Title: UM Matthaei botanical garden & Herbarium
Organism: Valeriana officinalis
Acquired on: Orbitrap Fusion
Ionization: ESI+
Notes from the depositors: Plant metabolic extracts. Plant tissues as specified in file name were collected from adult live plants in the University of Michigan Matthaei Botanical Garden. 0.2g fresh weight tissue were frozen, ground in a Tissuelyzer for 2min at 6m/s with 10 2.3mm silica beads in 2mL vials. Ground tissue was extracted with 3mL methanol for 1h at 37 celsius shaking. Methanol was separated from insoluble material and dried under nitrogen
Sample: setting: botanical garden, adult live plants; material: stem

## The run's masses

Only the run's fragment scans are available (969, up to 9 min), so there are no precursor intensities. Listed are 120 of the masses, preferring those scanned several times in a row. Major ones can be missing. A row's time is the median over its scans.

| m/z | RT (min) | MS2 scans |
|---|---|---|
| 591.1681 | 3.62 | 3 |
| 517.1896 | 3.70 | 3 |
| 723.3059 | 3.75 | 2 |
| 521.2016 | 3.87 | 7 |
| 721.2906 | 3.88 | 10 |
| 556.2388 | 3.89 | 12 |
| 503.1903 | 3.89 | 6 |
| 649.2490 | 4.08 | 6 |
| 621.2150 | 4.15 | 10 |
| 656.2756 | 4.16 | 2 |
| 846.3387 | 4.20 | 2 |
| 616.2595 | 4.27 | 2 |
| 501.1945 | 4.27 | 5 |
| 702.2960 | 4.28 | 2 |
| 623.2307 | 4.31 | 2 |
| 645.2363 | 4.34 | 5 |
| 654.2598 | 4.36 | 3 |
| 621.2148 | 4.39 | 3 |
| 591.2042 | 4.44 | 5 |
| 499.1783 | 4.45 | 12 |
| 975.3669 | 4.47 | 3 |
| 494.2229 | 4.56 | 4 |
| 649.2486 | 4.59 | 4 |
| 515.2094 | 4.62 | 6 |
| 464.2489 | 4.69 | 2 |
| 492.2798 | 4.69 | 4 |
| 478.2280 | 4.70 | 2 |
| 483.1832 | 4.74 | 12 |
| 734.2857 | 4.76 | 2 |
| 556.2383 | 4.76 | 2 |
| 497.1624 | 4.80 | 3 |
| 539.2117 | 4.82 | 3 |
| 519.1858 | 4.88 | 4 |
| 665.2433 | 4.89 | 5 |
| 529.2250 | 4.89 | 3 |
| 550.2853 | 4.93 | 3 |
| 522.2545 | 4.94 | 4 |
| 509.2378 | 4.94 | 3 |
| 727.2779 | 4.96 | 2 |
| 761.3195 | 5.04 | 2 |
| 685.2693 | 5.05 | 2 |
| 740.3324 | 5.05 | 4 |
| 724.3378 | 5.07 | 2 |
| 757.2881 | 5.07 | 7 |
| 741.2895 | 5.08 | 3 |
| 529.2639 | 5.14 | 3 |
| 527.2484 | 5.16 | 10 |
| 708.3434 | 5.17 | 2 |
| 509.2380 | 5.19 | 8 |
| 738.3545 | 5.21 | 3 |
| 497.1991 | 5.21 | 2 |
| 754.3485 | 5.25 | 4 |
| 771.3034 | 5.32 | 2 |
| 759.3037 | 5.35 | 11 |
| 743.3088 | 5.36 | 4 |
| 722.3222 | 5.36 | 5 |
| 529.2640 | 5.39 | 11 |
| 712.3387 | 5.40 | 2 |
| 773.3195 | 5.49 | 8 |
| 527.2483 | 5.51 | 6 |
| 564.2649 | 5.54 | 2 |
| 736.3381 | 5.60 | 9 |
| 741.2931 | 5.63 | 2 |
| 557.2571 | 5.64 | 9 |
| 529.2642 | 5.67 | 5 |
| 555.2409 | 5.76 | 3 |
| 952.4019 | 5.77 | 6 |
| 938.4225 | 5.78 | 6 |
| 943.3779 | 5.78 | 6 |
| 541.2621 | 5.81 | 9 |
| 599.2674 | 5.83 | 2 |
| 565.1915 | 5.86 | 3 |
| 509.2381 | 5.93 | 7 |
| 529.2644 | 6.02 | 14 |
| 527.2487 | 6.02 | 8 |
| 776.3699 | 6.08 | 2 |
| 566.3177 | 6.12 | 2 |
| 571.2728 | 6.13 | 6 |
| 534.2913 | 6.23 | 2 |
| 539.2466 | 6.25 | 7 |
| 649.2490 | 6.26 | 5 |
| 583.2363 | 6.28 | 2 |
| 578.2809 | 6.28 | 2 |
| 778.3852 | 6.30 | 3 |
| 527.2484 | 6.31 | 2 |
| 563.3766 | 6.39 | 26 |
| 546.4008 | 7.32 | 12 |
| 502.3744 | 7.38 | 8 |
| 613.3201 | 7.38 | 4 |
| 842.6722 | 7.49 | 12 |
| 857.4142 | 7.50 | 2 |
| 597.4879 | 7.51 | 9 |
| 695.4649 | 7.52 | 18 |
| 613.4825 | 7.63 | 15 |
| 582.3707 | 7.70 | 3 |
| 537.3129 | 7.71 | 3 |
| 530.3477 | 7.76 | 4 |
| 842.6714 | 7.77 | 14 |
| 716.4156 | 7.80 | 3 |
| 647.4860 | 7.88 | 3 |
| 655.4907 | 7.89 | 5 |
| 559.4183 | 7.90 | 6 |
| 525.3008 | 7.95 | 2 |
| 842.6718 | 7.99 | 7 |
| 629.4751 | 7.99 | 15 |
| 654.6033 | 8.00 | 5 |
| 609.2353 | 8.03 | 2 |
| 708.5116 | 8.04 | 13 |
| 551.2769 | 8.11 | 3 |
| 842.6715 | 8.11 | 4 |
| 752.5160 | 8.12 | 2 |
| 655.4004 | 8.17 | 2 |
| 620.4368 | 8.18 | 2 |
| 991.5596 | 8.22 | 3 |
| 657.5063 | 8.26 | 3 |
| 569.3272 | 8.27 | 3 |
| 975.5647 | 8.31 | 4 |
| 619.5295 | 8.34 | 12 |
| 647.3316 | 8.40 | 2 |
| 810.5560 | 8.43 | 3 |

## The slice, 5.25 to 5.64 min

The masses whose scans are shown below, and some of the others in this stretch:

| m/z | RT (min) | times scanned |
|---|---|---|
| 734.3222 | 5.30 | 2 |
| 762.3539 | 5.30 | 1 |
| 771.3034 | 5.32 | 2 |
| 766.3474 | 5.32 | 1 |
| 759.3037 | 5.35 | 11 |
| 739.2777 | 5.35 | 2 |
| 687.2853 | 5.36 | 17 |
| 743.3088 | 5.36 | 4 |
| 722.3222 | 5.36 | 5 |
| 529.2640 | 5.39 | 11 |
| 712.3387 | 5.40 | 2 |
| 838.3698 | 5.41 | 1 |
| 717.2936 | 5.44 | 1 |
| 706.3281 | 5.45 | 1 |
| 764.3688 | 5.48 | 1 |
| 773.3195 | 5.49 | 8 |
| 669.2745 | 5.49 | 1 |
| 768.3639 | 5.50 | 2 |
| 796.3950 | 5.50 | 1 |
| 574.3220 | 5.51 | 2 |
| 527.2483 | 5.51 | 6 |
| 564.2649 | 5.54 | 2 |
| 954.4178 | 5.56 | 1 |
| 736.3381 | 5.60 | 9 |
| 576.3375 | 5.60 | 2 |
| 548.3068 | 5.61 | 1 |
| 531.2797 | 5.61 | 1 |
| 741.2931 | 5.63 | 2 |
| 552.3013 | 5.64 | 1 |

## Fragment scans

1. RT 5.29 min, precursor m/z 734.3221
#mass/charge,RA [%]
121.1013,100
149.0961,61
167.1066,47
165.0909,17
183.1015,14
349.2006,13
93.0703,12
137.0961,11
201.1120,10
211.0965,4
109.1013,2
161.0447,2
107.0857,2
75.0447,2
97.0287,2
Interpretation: Likely formula C33H48O17 ([M+NH4]+, ion C33H52NO17+).
Peak formulas, by exact mass: m/z 93.0703 C7H9+ | m/z 121.1013 C9H13+ | m/z 137.0961 C9H13O+ | m/z 149.0961 C10H13O+ | m/z 165.0909 C10H13O2+ | m/z 167.1066 C10H15O2+ | m/z 183.1015 C10H15O3+ | m/z 201.1120 C10H17O4+ | m/z 349.2006 C20H29O5+

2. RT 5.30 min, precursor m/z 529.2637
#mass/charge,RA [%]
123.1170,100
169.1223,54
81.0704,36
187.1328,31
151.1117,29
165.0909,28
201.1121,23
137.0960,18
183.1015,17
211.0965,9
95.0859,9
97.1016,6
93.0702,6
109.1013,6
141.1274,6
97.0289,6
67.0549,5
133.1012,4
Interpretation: Likely formula C26H40O11 ([M+H]+, ion C26H41O11+).
Peak formulas, by exact mass: m/z 67.0549 C5H7+ | m/z 81.0704 C6H9+ | m/z 93.0702 C7H9+ | m/z 95.0859 C7H11+ | m/z 97.0289 C5H5O2+ | m/z 97.1016 C7H13+ | m/z 109.1013 C8H13+ | m/z 123.1170 C9H15+ | m/z 133.1012 C10H13+ | m/z 137.0960 C9H13O+ | m/z 141.1274 C9H17O+ | m/z 151.1117 C10H15O+ | m/z 165.0909 C10H13O2+ | m/z 169.1223 C10H17O2+ | m/z 183.1015 C10H15O3+ | m/z 187.1328 C10H19O3+ | m/z 201.1121 C10H17O4+ | m/z 211.0965 C11H15O4+

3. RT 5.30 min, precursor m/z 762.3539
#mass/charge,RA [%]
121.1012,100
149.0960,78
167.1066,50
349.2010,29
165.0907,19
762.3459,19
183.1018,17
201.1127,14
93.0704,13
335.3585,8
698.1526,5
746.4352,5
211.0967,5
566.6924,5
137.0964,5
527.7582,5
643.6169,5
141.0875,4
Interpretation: Likely formula C35H52O17 ([M+NH4]+, ion C35H56NO17+).
Peak formulas, by exact mass: m/z 93.0704 C7H9+ | m/z 121.1012 C9H13+ | m/z 137.0964 C9H13O+ | m/z 149.0960 C10H13O+ | m/z 165.0907 C10H13O2+ | m/z 167.1066 C10H15O2+ | m/z 183.1018 C10H15O3+ | m/z 201.1127 C10H17O4+ | m/z 211.0967 C11H15O4+ | m/z 349.2010 C20H29O5+

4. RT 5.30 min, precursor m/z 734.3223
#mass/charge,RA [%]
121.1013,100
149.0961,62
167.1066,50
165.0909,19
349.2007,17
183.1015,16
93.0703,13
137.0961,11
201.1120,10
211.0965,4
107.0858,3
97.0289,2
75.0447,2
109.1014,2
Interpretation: Likely formula C33H48O17 ([M+NH4]+, ion C33H52NO17+).
Peak formulas, by exact mass: m/z 93.0703 C7H9+ | m/z 121.1013 C9H13+ | m/z 137.0961 C9H13O+ | m/z 149.0961 C10H13O+ | m/z 165.0909 C10H13O2+ | m/z 167.1066 C10H15O2+ | m/z 183.1015 C10H15O3+ | m/z 201.1120 C10H17O4+ | m/z 349.2007 C20H29O5+

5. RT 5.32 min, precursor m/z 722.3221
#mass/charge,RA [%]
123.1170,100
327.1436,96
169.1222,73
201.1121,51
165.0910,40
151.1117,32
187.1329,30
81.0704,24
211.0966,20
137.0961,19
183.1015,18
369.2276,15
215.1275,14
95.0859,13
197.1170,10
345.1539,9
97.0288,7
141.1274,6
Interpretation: Likely formula C32H48O17 ([M+NH4]+, ion C32H52NO17+).
Peak formulas, by exact mass: m/z 81.0704 C6H9+ | m/z 95.0859 C7H11+ | m/z 97.0288 C5H5O2+ | m/z 123.1170 C9H15+ | m/z 137.0961 C9H13O+ | m/z 141.1274 C9H17O+ | m/z 151.1117 C10H15O+ | m/z 165.0910 C10H13O2+ | m/z 169.1222 C10H17O2+ | m/z 183.1015 C10H15O3+ | m/z 187.1329 C10H19O3+ | m/z 197.1170 C11H17O3+ | m/z 201.1121 C10H17O4+ | m/z 211.0966 C11H15O4+ | m/z 215.1275 C11H19O4+ | m/z 327.1436 C16H23O7+ | m/z 345.1539 C16H25O8+ | m/z 369.2276 C20H33O6+

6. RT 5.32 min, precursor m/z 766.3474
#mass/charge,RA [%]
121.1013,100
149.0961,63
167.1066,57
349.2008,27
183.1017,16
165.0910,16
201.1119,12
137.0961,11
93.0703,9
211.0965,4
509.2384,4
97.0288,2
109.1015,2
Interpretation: Best ion formula, uncertain: C34H56NO18+.
Peak formulas, by exact mass: m/z 93.0703 C7H9+ | m/z 121.1013 C9H13+ | m/z 137.0961 C9H13O+ | m/z 149.0961 C10H13O+ | m/z 165.0910 C10H13O2+ | m/z 167.1066 C10H15O2+ | m/z 183.1017 C10H15O3+ | m/z 201.1119 C10H17O4+ | m/z 211.0965 C11H15O4+ | m/z 349.2008 C20H29O5+

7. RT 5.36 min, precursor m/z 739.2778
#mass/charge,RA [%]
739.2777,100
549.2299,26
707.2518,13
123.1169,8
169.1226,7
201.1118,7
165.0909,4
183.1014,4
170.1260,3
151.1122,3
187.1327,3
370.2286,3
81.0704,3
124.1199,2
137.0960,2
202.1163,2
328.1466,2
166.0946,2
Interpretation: Appears at about the same time as scan 1, and together they fit one molecule, C33H48O17, as [M+NH4]+ there and [M+Na]+ here. Going by this scan only: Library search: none. No formula scored well. Losses from the precursor: CH4O to 707.2518. Low-mass fragments fit 169.1226 C10H17O2+, 151.1122 C10H15O+, 123.1169 C9H15+, 81.0704 C6H9+.

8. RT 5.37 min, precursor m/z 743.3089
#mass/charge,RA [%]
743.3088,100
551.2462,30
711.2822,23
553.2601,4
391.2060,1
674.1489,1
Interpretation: Likely formula C33H52O17 ([M+Na]+, ion C33H52NaO17+). This ion alone may not settle the call.
Peak formulas, by exact mass: m/z 551.2462 C26H40NaO11+ | m/z 553.2601 C26H42NaO11+ | m/z 711.2822 C32H48NaO16+ | m/z 743.3088 C33H52NaO17+ (precursor)

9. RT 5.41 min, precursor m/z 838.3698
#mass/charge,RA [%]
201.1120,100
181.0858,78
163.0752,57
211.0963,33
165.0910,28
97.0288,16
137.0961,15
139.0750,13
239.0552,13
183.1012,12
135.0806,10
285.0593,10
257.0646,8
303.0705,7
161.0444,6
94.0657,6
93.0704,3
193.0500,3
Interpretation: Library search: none. No formula scored well. Low-mass fragments fit 135.0806 C9H11O+, 97.0288 C5H5O2+, 94.0657 C6H8N+.

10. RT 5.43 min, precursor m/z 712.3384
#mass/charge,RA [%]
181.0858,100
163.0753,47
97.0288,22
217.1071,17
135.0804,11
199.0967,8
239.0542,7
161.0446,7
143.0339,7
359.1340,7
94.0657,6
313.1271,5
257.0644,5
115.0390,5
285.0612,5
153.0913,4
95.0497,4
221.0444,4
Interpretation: Likely formula C31H50O17 ([M+NH4]+, ion C31H54NO17+).
Peak formulas, by exact mass: m/z 97.0288 C5H5O2+ | m/z 115.0390 C5H7O3+ | m/z 135.0804 C9H11O+ | m/z 143.0339 C6H7O4+ | m/z 153.0913 C9H13O2+ | m/z 161.0446 C6H9O5+ | m/z 163.0753 C10H11O2+ | m/z 181.0858 C10H13O3+ | m/z 199.0967 C10H15O4+ | m/z 217.1071 C10H17O5+ | m/z 239.0542 C11H11O6+ | m/z 285.0612 C12H13O8+ | m/z 313.1271 C15H21O7+ | m/z 359.1340 C16H23O9+

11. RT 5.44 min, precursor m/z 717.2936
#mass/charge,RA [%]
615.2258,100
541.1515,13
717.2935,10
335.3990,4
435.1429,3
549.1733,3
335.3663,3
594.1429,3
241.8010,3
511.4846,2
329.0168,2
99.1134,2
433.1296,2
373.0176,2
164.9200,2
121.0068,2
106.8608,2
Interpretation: Comes out with scan 10, and the two masses fit one molecule, C31H50O17, as [M+NH4]+ there and [M+Na]+ here. So this ion is probably C31H50NaO17+.
Peak formulas, by exact mass: m/z 541.1515 C22H30NaO14+ | m/z 717.2935 C31H50NaO17+ (precursor)

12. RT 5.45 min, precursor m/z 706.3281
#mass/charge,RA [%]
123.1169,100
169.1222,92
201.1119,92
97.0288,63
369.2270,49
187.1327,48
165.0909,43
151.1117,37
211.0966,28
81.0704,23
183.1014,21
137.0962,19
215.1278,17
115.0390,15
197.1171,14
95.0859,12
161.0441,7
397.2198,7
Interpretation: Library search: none. Formula candidates: C32H52NO16+ 0.74. Top candidate: [M+NH4]+ of C32H48O16. If C32H52NO16+: peaks explained: 369.2270 C20H33O6+, 215.1278 C11H19O4+, 211.0966 C11H15O4+, 201.1119 C10H17O4+, 197.1171 C11H17O3+, 187.1327 C10H19O3+, 183.1014 C10H15O3+, 169.1222 C10H17O2+, 165.0909 C10H13O2+, 161.0441 C6H9O5+, 151.1117 C10H15O+, 137.0962 C9H13O+, 123.1169 C9H15+, 115.0390 C5H7O3+, 97.0288 C5H5O2+, 95.0859 C7H11+, 81.0704 C6H9+.

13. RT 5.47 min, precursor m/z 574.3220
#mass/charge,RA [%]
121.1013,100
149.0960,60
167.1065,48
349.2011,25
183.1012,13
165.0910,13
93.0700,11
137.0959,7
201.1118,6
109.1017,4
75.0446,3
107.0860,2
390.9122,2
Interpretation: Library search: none. Formula candidates: C28H48NO11+ 0.84. If C28H48NO11+: assigned ions: 349.2011 C20H29O5+, 201.1118 C10H17O4+, 183.1012 C10H15O3+, 167.1065 C10H15O2+, 165.0910 C10H13O2+, 149.0960 C10H13O+, 137.0959 C9H13O+, 121.1013 C9H13+, 93.0700 C7H9+.

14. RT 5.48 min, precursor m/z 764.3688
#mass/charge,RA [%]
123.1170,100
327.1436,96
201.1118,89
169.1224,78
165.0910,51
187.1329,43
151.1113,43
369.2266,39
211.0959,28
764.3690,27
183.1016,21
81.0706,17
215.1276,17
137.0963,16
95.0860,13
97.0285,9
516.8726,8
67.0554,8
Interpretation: Best ion formula, uncertain: C35H58NO17+.
Peak formulas, by exact mass: m/z 81.0706 C6H9+ | m/z 95.0860 C7H11+ | m/z 97.0285 C5H5O2+ | m/z 123.1170 C9H15+ | m/z 137.0963 C9H13O+ | m/z 151.1113 C10H15O+ | m/z 165.0910 C10H13O2+ | m/z 169.1224 C10H17O2+ | m/z 183.1016 C10H15O3+ | m/z 187.1329 C10H19O3+ | m/z 201.1118 C10H17O4+ | m/z 211.0959 C11H15O4+ | m/z 215.1276 C11H19O4+ | m/z 327.1436 C16H23O7+ | m/z 369.2266 C20H33O6+ | m/z 764.3690 C35H58NO17+ (precursor)

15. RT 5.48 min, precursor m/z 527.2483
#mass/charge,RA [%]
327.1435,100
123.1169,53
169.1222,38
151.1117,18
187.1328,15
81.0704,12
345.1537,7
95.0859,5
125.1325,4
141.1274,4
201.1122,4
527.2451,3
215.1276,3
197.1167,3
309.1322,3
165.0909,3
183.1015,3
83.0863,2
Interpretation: Best ion formula, uncertain: C26H39O11+.
Peak formulas, by exact mass: m/z 81.0704 C6H9+ | m/z 95.0859 C7H11+ | m/z 123.1169 C9H15+ | m/z 125.1325 C9H17+ | m/z 141.1274 C9H17O+ | m/z 151.1117 C10H15O+ | m/z 169.1222 C10H17O2+ | m/z 187.1328 C10H19O3+ | m/z 327.1435 C16H23O7+ | m/z 345.1537 C16H25O8+ | m/z 527.2451 C26H39O11+ (precursor)

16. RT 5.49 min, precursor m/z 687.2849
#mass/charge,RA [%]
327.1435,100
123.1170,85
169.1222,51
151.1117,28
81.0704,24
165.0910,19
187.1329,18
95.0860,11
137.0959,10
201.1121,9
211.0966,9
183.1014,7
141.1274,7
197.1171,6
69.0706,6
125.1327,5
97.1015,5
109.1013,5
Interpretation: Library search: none. Formula candidates: C32H47O16+ 0.84. Top candidate: [M+H]+ of C32H46O16. If C32H47O16+: assigned product ions: 327.1435 C16H23O7+, 211.0966 C11H15O4+, 201.1121 C10H17O4+, 197.1171 C11H17O3+, 187.1329 C10H19O3+, 183.1014 C10H15O3+, 169.1222 C10H17O2+, 165.0910 C10H13O2+, 151.1117 C10H15O+, 141.1274 C9H17O+, 137.0959 C9H13O+, 125.1327 C9H17+, 123.1170 C9H15+, 109.1013 C8H13+, 97.1015 C7H13+, 95.0860 C7H11+, 81.0704 C6H9+, 69.0706 C5H9+.

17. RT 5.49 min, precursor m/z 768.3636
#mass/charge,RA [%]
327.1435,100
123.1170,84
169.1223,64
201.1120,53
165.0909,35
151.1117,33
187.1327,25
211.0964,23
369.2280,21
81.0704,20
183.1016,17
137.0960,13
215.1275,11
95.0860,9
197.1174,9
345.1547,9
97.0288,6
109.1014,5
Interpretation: Likely formula C34H54O18 ([M+NH4]+, ion C34H58NO18+).
Peak formulas, by exact mass: m/z 81.0704 C6H9+ | m/z 95.0860 C7H11+ | m/z 97.0288 C5H5O2+ | m/z 109.1014 C8H13+ | m/z 123.1170 C9H15+ | m/z 137.0960 C9H13O+ | m/z 151.1117 C10H15O+ | m/z 165.0909 C10H13O2+ | m/z 169.1223 C10H17O2+ | m/z 183.1016 C10H15O3+ | m/z 187.1327 C10H19O3+ | m/z 197.1174 C11H17O3+ | m/z 201.1120 C10H17O4+ | m/z 211.0964 C11H15O4+ | m/z 215.1275 C11H19O4+ | m/z 327.1435 C16H23O7+ | m/z 345.1547 C16H25O8+ | m/z 369.2280 C20H33O6+

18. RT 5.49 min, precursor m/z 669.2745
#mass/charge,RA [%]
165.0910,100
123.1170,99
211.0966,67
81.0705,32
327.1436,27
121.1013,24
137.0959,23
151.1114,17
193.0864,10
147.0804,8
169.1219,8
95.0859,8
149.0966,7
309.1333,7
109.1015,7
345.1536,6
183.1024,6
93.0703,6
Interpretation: Best ion formula, uncertain: C32H45O15+.
Peak formulas, by exact mass: m/z 81.0705 C6H9+ | m/z 93.0703 C7H9+ | m/z 95.0859 C7H11+ | m/z 109.1015 C8H13+ | m/z 121.1013 C9H13+ | m/z 123.1170 C9H15+ | m/z 137.0959 C9H13O+ | m/z 147.0804 C10H11O+ | m/z 149.0966 C10H13O+ | m/z 151.1114 C10H15O+ | m/z 165.0910 C10H13O2+ | m/z 169.1219 C10H17O2+ | m/z 183.1024 C10H15O3+ | m/z 193.0864 C11H13O3+ | m/z 211.0966 C11H15O4+ | m/z 309.1333 C16H21O6+ | m/z 327.1436 C16H23O7+ | m/z 345.1536 C16H25O8+

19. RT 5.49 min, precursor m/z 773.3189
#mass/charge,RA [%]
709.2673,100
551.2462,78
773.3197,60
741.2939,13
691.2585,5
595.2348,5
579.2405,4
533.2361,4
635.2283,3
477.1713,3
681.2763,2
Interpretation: Elutes with scan 17, and the two masses fit one molecule, C34H54O18, as [M+NH4]+ there and [M+Na]+ here. Without that clue: Best ion formula, uncertain: C36H53O18+. This scan alone may not settle the call.
Peak formulas, by exact mass: m/z 691.2585 C34H43O15+ | m/z 709.2673 C34H45O16+ | m/z 741.2939 C35H49O17+ | m/z 773.3197 C36H53O18+ (precursor)

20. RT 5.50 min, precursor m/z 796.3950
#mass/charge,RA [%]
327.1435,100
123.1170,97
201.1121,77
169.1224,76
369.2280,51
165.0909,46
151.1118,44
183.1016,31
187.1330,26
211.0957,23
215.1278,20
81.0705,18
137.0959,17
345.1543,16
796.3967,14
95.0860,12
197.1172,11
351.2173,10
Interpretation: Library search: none. No formula scored well. Low-mass fragments fit 123.1170 C9H15+, 95.0860 C7H11+, 81.0705 C6H9+.

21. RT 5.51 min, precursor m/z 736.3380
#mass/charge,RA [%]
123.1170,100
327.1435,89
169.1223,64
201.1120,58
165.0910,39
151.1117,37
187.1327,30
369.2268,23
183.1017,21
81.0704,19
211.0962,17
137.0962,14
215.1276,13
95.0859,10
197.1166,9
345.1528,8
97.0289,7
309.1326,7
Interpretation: Best ion formula, uncertain: C33H54NO17+.
Peak formulas, by exact mass: m/z 81.0704 C6H9+ | m/z 95.0859 C7H11+ | m/z 97.0289 C5H5O2+ | m/z 123.1170 C9H15+ | m/z 137.0962 C9H13O+ | m/z 151.1117 C10H15O+ | m/z 165.0910 C10H13O2+ | m/z 169.1223 C10H17O2+ | m/z 183.1017 C10H15O3+ | m/z 187.1327 C10H19O3+ | m/z 197.1166 C11H17O3+ | m/z 201.1120 C10H17O4+ | m/z 211.0962 C11H15O4+ | m/z 215.1276 C11H19O4+ | m/z 309.1326 C16H21O6+ | m/z 327.1435 C16H23O7+ | m/z 369.2268 C20H33O6+

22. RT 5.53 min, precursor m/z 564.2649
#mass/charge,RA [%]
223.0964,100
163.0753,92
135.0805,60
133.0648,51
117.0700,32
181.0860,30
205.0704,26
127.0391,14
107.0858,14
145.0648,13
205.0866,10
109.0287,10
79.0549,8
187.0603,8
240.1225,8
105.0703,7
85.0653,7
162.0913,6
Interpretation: Likely formula C25H38O13 ([M+NH4]+, ion C25H42NO13+).
Peak formulas, by exact mass: m/z 79.0549 C6H7+ | m/z 85.0653 C5H9O+ | m/z 105.0703 C8H9+ | m/z 107.0858 C8H11+ | m/z 109.0287 C6H5O2+ | m/z 117.0700 C9H9+ | m/z 127.0391 C6H7O3+ | m/z 133.0648 C9H9O+ | m/z 135.0805 C9H11O+ | m/z 145.0648 C10H9O+ | m/z 162.0913 C10H12NO+ | m/z 163.0753 C10H11O2+ | m/z 181.0860 C10H13O3+ | m/z 187.0603 C8H11O5+ | m/z 205.0704 C8H13O6+ | m/z 205.0866 C12H13O3+ | m/z 223.0964 C12H15O4+ | m/z 240.1225 C12H18NO4+

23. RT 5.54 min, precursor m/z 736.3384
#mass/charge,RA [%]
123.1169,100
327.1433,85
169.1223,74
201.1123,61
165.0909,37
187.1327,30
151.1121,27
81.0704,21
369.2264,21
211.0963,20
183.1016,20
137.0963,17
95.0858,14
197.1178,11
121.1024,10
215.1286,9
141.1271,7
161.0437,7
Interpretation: Best ion formula, uncertain: C33H54NO17+.
Peak formulas, by exact mass: m/z 81.0704 C6H9+ | m/z 95.0858 C7H11+ | m/z 123.1169 C9H15+ | m/z 137.0963 C9H13O+ | m/z 141.1271 C9H17O+ | m/z 151.1121 C10H15O+ | m/z 161.0437 C6H9O5+ | m/z 165.0909 C10H13O2+ | m/z 169.1223 C10H17O2+ | m/z 183.1016 C10H15O3+ | m/z 187.1327 C10H19O3+ | m/z 197.1178 C11H17O3+ | m/z 201.1123 C10H17O4+ | m/z 211.0963 C11H15O4+ | m/z 215.1286 C11H19O4+ | m/z 327.1433 C16H23O7+ | m/z 369.2264 C20H33O6+

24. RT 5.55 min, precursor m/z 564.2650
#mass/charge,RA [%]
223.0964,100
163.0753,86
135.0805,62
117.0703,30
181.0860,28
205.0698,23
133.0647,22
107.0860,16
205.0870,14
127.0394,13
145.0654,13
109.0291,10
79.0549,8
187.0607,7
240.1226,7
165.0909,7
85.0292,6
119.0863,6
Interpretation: Likely formula C25H38O13 ([M+NH4]+, ion C25H42NO13+). Class: Prenol lipids.
Peak formulas, by exact mass: m/z 79.0549 C6H7+ | m/z 85.0292 C4H5O2+ | m/z 107.0860 C8H11+ | m/z 109.0291 C6H5O2+ | m/z 117.0703 C9H9+ | m/z 119.0863 C9H11+ | m/z 127.0394 C6H7O3+ | m/z 133.0647 C9H9O+ | m/z 135.0805 C9H11O+ | m/z 145.0654 C10H9O+ | m/z 163.0753 C10H11O2+ | m/z 165.0909 C10H13O2+ | m/z 181.0860 C10H13O3+ | m/z 187.0607 C8H11O5+ | m/z 205.0698 C8H13O6+ | m/z 205.0870 C12H13O3+ | m/z 223.0964 C12H15O4+ | m/z 240.1226 C12H18NO4+

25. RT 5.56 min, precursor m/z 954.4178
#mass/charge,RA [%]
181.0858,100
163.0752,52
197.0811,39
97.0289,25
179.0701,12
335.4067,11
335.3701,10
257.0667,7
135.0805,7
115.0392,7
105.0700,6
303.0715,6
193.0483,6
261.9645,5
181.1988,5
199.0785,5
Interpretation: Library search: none. No formula scored well. Low-mass fragments fit 115.0392 C5H7O3+, 105.0700 C8H9+, 97.0289 C5H5O2+.

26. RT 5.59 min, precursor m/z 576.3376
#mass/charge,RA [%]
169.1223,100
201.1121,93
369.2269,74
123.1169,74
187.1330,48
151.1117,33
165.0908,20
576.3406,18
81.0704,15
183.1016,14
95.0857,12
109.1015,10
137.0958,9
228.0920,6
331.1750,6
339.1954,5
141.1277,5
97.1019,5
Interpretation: Best ion formula, uncertain: C28H50NO11+.
Peak formulas, by exact mass: m/z 81.0704 C6H9+ | m/z 95.0857 C7H11+ | m/z 97.1019 C7H13+ | m/z 109.1015 C8H13+ | m/z 123.1169 C9H15+ | m/z 137.0958 C9H13O+ | m/z 141.1277 C9H17O+ | m/z 151.1117 C10H15O+ | m/z 165.0908 C10H13O2+ | m/z 169.1223 C10H17O2+ | m/z 183.1016 C10H15O3+ | m/z 187.1330 C10H19O3+ | m/z 201.1121 C10H17O4+ | m/z 331.1750 C16H27O7+ | m/z 369.2269 C20H33O6+ | m/z 576.3406 C28H50NO11+ (precursor)

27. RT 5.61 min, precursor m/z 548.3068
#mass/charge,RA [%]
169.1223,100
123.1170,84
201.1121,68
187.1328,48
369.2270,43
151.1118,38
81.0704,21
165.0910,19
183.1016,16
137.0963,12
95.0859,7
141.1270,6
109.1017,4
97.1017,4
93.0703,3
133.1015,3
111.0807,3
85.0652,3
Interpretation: Likely formula C26H42O11 ([M+NH4]+, ion C26H46NO11+).
Peak formulas, by exact mass: m/z 81.0704 C6H9+ | m/z 95.0859 C7H11+ | m/z 123.1170 C9H15+ | m/z 137.0963 C9H13O+ | m/z 141.1270 C9H17O+ | m/z 151.1118 C10H15O+ | m/z 165.0910 C10H13O2+ | m/z 169.1223 C10H17O2+ | m/z 183.1016 C10H15O3+ | m/z 187.1328 C10H19O3+ | m/z 201.1121 C10H17O4+ | m/z 369.2270 C20H33O6+

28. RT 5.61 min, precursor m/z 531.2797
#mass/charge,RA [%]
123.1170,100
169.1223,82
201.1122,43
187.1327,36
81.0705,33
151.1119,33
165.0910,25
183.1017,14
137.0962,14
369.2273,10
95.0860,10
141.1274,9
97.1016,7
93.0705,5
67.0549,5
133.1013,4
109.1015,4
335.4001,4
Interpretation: Elutes with scan 27, and the two masses fit one molecule, C26H42O11, as [M+NH4]+ there and [M+H]+ here. So this ion is probably C26H43O11+.
Peak formulas, by exact mass: m/z 67.0549 C5H7+ | m/z 81.0705 C6H9+ | m/z 93.0705 C7H9+ | m/z 95.0860 C7H11+ | m/z 97.1016 C7H13+ | m/z 123.1170 C9H15+ | m/z 133.1013 C10H13+ | m/z 137.0962 C9H13O+ | m/z 141.1274 C9H17O+ | m/z 151.1119 C10H15O+ | m/z 165.0910 C10H13O2+ | m/z 169.1223 C10H17O2+ | m/z 183.1017 C10H15O3+ | m/z 187.1327 C10H19O3+ | m/z 201.1122 C10H17O4+ | m/z 369.2273 C20H33O6+

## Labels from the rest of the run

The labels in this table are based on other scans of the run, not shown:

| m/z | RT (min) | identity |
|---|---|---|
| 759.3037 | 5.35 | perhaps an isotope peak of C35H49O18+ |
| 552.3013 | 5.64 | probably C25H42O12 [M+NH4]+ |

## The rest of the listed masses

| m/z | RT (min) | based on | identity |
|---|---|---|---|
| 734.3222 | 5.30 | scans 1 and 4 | probably C33H48O17 [M+NH4]+ |
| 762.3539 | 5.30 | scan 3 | probably C35H52O17 [M+NH4]+ |
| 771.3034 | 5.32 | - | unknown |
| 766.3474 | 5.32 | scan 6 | tentatively C34H56NO18+ |
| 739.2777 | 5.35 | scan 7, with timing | probably [M+2Na-H]+ of the molecule that gives 712.3387 (C31H50O17) |
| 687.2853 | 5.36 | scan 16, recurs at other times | unknown (perhaps background, or a peak's tail) |
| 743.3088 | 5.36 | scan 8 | probably C33H52O17 [M+Na]+ |
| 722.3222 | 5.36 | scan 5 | probably C32H48O17 [M+NH4]+ |
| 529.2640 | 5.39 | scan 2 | probably C26H40O11 [M+H]+ |
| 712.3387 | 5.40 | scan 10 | probably C31H50O17 [M+NH4]+ |
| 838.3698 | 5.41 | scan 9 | unknown |
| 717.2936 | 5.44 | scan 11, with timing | probably [M+Na]+ of the molecule that gives 712.3387 (C31H50O17) |
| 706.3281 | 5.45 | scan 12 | unknown |
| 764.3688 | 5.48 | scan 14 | tentatively C35H58NO17+ |
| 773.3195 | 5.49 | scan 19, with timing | tentatively C36H53O18+, though it may just be [M+Na]+ of the molecule that gives 768.3639 (C34H54O18) |
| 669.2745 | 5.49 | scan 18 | tentatively C32H45O15+ |
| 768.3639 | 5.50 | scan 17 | probably C34H54O18 [M+NH4]+ |
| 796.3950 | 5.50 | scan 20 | unknown |
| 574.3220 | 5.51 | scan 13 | unknown |
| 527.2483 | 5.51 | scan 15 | tentatively C26H39O11+ |
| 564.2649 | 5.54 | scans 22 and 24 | probably C25H38O13 [M+NH4]+ |
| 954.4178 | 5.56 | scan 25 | unknown |
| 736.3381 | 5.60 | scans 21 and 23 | tentatively C33H54NO17+ |
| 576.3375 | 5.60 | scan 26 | tentatively C28H50NO11+ |
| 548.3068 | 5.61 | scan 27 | probably C26H42O11 [M+NH4]+ |
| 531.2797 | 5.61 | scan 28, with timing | probably [M+H]+ of the molecule that gives 548.3068 (C26H42O11) |
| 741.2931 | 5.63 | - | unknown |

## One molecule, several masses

- At 5.40 min, 3 masses probably come from one molecule, C31H50O17: 712.3387 [M+NH4]+, 717.2936 [M+Na]+ and 739.2777 [M+2Na-H]+.
- At 5.61 min, 2 masses probably come from one molecule, C26H42O11: 548.3068 [M+NH4]+ and 531.2797 [M+H]+.